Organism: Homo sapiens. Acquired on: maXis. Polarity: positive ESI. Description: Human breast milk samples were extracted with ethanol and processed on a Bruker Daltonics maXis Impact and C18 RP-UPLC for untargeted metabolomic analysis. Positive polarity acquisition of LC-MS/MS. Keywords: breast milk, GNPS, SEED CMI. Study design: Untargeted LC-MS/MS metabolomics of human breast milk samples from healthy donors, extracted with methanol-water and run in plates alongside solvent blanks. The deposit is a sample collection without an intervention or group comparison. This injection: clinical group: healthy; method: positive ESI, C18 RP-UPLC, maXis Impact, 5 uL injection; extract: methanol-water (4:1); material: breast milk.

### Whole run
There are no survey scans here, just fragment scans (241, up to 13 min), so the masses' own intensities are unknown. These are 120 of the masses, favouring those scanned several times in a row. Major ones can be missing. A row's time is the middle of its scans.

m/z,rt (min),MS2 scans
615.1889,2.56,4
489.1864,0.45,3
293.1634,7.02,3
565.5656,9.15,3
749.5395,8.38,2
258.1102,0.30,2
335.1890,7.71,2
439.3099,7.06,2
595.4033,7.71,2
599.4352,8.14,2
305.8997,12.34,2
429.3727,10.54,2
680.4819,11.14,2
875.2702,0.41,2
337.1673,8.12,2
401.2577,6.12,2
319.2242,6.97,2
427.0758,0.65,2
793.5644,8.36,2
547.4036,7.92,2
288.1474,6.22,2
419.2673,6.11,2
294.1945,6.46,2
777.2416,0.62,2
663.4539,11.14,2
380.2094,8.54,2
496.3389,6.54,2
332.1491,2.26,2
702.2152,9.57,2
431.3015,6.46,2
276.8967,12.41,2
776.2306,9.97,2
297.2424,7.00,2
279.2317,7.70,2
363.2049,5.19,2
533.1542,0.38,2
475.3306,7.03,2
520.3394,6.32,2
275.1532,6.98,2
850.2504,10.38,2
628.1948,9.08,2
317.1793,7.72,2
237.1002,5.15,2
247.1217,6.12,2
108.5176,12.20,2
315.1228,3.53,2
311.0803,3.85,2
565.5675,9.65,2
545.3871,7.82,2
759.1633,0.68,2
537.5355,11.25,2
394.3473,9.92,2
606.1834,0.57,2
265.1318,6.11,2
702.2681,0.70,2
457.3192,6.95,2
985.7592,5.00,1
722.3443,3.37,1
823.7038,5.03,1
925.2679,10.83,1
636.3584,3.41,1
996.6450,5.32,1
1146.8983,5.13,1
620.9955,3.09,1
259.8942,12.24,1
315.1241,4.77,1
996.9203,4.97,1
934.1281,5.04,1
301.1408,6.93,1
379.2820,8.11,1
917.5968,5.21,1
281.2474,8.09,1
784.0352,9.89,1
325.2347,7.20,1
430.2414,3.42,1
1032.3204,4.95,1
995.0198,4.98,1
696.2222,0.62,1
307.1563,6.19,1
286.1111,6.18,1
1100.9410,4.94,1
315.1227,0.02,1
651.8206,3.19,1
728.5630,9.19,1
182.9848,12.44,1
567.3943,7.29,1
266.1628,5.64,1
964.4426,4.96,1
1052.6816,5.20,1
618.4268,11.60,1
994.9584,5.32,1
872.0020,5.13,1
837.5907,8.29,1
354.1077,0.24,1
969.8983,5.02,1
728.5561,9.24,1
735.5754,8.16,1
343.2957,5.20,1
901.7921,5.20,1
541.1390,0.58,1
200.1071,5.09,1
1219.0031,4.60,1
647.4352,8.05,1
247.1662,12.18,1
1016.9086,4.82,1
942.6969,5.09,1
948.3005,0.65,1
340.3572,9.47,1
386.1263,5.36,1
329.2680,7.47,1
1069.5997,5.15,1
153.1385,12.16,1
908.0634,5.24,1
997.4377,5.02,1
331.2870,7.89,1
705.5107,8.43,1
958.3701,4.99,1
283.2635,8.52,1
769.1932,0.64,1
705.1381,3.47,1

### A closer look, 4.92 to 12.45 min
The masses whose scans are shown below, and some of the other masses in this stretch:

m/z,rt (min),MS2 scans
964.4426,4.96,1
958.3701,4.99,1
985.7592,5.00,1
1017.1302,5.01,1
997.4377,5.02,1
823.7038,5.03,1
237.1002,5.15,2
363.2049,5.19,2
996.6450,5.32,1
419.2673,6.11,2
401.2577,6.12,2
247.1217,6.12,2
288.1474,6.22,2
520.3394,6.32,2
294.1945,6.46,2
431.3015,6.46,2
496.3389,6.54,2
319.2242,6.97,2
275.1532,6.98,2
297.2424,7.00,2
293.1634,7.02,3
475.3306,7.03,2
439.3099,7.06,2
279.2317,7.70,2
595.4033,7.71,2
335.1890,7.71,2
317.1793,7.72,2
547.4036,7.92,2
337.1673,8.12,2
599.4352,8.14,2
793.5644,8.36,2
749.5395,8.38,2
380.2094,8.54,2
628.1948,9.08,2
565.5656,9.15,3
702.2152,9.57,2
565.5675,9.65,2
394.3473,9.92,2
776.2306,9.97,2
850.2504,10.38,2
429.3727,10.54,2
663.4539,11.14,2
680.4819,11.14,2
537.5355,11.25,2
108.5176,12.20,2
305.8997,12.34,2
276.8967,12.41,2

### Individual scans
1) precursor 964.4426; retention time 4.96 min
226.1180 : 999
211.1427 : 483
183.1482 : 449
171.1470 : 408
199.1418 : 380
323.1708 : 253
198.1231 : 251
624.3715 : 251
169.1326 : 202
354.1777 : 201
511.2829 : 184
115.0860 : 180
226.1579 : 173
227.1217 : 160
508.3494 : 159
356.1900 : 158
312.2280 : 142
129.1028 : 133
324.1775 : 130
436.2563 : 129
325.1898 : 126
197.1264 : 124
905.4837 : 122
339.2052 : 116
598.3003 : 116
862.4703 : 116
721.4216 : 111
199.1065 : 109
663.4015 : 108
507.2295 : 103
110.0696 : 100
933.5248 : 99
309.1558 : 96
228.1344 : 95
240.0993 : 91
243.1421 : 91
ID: Fragments with one fitting formula: 129.1028 C6H13N2O+, 115.0860 C5H11N2O+. Formula: undetermined. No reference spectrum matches.

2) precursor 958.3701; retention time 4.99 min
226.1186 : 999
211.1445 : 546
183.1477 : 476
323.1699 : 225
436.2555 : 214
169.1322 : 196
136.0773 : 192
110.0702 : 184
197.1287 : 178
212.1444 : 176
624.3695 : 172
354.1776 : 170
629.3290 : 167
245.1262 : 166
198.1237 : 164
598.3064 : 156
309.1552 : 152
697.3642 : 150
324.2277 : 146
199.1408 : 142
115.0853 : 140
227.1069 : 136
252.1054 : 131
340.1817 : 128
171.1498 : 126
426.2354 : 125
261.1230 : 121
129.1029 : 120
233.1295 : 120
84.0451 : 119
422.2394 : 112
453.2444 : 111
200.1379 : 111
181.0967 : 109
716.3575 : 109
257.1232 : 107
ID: Fragments with one fitting formula: 171.1498 C9H19N2O+, 129.1029 C6H13N2O+, 84.0451 C4H6NO+. Formula: undetermined. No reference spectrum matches.

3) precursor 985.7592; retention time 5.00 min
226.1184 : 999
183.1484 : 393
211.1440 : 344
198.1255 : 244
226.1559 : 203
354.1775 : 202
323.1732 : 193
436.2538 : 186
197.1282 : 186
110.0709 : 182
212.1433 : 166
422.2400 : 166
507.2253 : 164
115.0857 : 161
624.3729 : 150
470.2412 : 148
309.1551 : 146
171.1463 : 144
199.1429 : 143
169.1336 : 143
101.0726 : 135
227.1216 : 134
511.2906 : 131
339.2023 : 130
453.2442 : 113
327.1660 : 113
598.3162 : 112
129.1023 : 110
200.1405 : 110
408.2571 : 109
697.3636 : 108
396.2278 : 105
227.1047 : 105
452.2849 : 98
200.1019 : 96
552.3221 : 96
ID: Fragments with one fitting formula: 169.1336 C9H17N2O+, 129.1023 C6H13N2O+, 115.0857 C5H11N2O+, 110.0709 C5H8N3+. Possible markers: 110.0709 (histidine immonium). Formula: undetermined. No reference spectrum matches.

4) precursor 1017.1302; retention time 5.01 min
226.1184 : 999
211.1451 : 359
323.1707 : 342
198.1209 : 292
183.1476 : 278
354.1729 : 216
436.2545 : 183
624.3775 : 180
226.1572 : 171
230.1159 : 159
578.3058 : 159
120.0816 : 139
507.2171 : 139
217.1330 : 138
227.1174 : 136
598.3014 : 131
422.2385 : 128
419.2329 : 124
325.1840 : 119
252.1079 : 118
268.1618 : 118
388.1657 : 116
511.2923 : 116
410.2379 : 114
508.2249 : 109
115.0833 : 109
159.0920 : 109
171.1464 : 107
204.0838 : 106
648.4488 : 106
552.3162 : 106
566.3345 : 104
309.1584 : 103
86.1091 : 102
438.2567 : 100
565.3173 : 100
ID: Fragments with one fitting formula: 159.0920 C10H11N2+, 120.0816 C8H10N+. Formula: undetermined. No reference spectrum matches.

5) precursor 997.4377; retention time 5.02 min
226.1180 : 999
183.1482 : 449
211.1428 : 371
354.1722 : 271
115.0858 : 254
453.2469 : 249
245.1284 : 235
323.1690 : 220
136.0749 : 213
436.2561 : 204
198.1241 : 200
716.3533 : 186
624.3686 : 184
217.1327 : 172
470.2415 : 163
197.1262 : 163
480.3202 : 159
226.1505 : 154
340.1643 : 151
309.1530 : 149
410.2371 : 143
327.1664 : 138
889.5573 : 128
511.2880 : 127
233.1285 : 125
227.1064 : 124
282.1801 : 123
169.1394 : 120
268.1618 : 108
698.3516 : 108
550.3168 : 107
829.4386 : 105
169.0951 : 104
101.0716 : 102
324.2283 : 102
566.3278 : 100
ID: Fragments with one fitting formula: 115.0858 C5H11N2O+, 101.0716 C4H9N2O+. Formula: undetermined. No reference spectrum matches.

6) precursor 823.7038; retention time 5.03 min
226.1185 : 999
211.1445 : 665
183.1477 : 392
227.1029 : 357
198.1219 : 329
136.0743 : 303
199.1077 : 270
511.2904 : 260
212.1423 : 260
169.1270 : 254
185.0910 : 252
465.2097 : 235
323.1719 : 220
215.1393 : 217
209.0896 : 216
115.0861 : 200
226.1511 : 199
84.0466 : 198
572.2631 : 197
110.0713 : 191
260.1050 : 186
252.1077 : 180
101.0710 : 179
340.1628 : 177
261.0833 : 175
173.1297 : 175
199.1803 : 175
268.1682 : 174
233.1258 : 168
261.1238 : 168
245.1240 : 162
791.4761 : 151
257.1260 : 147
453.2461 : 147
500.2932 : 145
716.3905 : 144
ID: Fragments with one fitting formula: 115.0861 C5H11N2O+, 110.0713 C5H8N3+, 101.0710 C4H9N2O+. Possible markers: 110.0713 (histidine immonium). Formula: undetermined. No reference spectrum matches.

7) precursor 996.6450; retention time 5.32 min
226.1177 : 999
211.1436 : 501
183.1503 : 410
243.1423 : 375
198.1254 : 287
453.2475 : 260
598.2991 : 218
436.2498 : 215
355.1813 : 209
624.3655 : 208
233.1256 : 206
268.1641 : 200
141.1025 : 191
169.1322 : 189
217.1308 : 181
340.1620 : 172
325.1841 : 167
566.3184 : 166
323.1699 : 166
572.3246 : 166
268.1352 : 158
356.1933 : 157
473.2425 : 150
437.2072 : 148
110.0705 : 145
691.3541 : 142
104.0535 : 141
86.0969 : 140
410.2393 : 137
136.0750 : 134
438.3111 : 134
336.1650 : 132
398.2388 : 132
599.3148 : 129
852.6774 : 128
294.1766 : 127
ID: Fragments with one fitting formula: 141.1025 C7H13N2O+, 110.0705 C5H8N3+, 86.0969 C5H12N+. Formula: undetermined. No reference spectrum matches.

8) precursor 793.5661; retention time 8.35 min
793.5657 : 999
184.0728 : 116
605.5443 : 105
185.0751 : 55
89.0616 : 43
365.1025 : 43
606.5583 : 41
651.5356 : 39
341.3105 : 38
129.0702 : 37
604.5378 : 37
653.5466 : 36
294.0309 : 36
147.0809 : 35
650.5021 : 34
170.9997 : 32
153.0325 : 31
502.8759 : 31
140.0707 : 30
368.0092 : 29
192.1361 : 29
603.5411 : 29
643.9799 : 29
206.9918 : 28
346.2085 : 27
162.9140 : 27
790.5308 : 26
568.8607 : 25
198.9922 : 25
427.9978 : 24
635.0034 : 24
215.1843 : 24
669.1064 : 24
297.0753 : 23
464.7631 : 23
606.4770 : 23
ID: Fragments with one fitting formula: 140.0707 C7H10NO2+, 129.0702 C10H9+. Formula: undetermined. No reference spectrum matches.

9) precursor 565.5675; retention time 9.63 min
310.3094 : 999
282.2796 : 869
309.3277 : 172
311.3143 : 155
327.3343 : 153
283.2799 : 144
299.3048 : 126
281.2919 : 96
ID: Likely N-[2-(hexadecanoylamino)ethyl]octadecanamide, CCCCCCCCCCCCCCCCCC(=O)NCCNC(=O)CCCCCCCCCCCCCCC or a close isomer (C36H72N2O2, [M+H]+). Estimated probability 0.73.
Annotated peaks: 282.2796 C18H36NO+; 299.3048 C18H39N2O+; 309.3277 C20H41N2+; 310.3094 C20H40NO+

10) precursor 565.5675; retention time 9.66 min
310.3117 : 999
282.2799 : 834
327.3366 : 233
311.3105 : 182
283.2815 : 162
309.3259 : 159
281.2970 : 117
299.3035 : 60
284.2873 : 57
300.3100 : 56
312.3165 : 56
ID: Likely N-[2-(hexadecanoylamino)ethyl]octadecanamide, CCCCCCCCCCCCCCCCCC(=O)NCCNC(=O)CCCCCCCCCCCCCCC or a close isomer (C36H72N2O2, [M+H]+). Estimated probability 0.74. Likely class: Fatty Acyls. A better scan would help confirm this.
Annotated peaks: 282.2799 C18H36NO+; 309.3259 C20H41N2+; 310.3117 C20H40NO+; 327.3366 C20H43N2O+

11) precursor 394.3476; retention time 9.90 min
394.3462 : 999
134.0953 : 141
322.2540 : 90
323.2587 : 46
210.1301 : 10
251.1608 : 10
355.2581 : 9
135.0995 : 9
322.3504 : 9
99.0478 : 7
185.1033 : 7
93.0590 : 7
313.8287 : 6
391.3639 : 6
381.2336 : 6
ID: The ion is C28H44N+. A better scan would help confirm this.

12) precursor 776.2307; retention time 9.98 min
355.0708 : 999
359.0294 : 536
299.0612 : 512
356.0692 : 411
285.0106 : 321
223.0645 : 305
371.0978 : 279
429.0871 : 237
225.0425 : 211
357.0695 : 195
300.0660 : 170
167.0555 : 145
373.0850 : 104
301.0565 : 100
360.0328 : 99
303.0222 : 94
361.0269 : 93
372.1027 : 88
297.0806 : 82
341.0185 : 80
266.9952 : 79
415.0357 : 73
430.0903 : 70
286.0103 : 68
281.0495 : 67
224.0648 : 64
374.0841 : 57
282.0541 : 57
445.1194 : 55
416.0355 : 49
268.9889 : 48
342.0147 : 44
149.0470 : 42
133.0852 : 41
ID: Likely siloxane background ion. Estimated probability 0.95.

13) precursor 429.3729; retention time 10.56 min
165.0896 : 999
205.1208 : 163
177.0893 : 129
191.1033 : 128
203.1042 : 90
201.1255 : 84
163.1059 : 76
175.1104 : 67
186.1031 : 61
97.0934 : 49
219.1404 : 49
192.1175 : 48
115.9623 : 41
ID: The ion is C29H49O2+.

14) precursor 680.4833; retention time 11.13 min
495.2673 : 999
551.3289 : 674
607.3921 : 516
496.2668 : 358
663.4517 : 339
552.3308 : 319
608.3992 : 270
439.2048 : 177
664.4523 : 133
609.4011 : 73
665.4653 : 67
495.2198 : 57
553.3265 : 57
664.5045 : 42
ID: Likely Tris(2,4-di-tert-butylphenyl)phosphate, CC(C)(C)c1ccc(OP(=O)(Oc2ccc(C(C)(C)C)cc2C(C)(C)C)Oc2ccc(C(C)(C)C)cc2C(C)(C)C)c(C(C)(C)C)c1 (C42H63O4P, [M+NH4]+). Estimated probability 0.80. Likely class: Organic phosphoric acids and derivatives.
Chance of each structure for C42H63O4P [M+NH4]+: Tris(2,4-di-tert-butylphenyl)phosphate, CC(C)(C)c1ccc(OP(=O)(Oc2ccc(C(C)(C)C)cc2C(C)(C)C)Oc2ccc(C(C)(C)C)cc2C(C)(C)C)c(C(C)(C)C)c1: 0.80; not listed: 0.20
Annotated peaks: 439.2048 C26H32O4P+; 495.2673 C30H40O4P+; 551.3289 C34H48O4P+; 607.3921 C38H56O4P+ (C4H11N lost); 608.3992 C38H57O4P+•; 663.4517 C42H64O4P+ (NH3 lost)

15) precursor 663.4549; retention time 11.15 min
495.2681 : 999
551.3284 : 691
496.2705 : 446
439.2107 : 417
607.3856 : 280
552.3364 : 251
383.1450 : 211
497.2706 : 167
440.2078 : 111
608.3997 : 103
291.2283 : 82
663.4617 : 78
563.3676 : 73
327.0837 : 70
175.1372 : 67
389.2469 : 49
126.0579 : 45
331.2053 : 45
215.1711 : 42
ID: Comes out with scan 14, and together they fit one molecule, C42H63O4P, as [M+NH4]+ there and [M+H]+ here. Putatively Tris(2,4-di-tert-butylphenyl)phosphate (C42H63O4P, [M+H]+): CC(C)(C)c1ccc(OP(=O)(Oc2ccc(C(C)(C)C)cc2C(C)(C)C)Oc2ccc(C(C)(C)C)cc2C(C)(C)C)c(C(C)(C)C)c1.
Annotated peaks: 495.2681 C30H40O4P+; 551.3284 C34H48O4P+; 552.3364 C34H49O4P+•; 608.3997 C38H57O4P+•

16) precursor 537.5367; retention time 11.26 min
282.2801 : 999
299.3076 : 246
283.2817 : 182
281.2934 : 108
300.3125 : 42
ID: [M+H]+ of C34H68N2O2; a weak lead is N-[2-(hexadecanoylamino)ethyl]hexadecanamide, CCCCCCCCCCCCCCCC(=O)NCCNC(=O)CCCCCCCCCCCCCCC or something close to it. A better scan would help confirm this. Estimated probability 0.69.
Annotated peaks: 282.2801 C18H36NO+

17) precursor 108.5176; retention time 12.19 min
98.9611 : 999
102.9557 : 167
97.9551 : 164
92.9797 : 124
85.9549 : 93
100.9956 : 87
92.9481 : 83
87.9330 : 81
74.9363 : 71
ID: Likely inorganic or metal-containing ion. Estimated probability 0.80.

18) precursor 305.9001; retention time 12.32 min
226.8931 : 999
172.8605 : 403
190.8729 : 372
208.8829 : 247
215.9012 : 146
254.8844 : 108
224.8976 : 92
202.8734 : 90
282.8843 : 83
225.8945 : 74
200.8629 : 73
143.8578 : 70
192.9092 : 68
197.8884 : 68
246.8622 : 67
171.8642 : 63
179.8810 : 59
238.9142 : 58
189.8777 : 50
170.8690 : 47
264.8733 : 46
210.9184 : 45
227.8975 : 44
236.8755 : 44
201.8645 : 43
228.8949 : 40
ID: Likely inorganic or metal-containing ion. Estimated probability 0.80.

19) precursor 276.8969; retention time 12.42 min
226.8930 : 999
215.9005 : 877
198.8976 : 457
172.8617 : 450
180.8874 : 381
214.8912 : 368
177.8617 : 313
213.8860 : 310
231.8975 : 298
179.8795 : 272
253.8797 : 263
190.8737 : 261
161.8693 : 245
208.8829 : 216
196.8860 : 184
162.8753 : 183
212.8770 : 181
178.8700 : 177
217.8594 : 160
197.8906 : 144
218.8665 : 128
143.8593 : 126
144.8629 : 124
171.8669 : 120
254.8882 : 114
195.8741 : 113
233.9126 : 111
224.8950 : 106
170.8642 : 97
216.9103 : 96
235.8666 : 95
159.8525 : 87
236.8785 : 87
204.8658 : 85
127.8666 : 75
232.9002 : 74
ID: Likely inorganic or metal-containing ion. Estimated probability 0.80.

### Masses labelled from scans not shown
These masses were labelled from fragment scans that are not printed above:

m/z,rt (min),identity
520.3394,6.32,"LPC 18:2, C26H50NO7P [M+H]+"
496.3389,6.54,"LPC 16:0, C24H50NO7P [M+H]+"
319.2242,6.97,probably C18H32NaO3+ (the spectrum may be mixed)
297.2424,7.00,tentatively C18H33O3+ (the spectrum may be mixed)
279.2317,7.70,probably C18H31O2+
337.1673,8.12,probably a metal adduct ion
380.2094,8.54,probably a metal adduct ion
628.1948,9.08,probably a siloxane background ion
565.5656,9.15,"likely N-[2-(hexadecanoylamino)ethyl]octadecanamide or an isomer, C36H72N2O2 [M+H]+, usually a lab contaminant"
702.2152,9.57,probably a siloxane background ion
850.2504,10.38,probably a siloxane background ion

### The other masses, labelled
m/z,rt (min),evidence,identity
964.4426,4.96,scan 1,unknown
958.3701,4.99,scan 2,unknown
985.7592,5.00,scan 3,unknown
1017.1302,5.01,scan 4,unknown
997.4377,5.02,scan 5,unknown
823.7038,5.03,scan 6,unknown
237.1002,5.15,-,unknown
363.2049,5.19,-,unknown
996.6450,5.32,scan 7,unknown
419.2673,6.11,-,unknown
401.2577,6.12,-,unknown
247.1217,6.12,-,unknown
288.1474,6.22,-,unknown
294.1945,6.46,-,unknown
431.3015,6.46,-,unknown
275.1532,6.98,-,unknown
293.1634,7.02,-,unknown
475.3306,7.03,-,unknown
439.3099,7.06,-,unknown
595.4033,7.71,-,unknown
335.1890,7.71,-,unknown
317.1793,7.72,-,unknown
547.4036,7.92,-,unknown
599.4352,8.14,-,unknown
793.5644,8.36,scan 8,unknown
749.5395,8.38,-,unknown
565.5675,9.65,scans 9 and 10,"likely N-[2-(hexadecanoylamino)ethyl]octadecanamide or an isomer, C36H72N2O2 [M+H]+, usually a lab contaminant"
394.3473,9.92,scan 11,probably C28H44N+
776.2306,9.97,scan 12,probably a siloxane background ion
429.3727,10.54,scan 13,probably C29H49O2+
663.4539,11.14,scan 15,"putatively Tris(2,4-di-tert-butylphenyl)phosphate, C42H63O4P [M+H]+, usually a lab contaminant"
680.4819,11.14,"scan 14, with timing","probably [M+NH4]+ of the molecule that gives 663.4539 (putatively Tris(2,4-di-tert-butylphenyl)phosphate), usually a lab contaminant"
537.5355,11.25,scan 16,"tentatively N-[2-(hexadecanoylamino)ethyl]hexadecanamide or an isomer, C34H68N2O2 [M+H]+, usually a lab contaminant"
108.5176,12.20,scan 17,probably an inorganic or metal-containing ion
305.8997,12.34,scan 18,probably an inorganic or metal-containing ion
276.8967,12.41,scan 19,probably an inorganic or metal-containing ion

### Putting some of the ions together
- At 11.14 min, 2 masses probably come from one molecule, putatively Tris(2,4-di-tert-butylphenyl)phosphate (C42H63O4P), usually a lab contaminant: 663.4539 [M+H]+ and 680.4819 [M+NH4]+.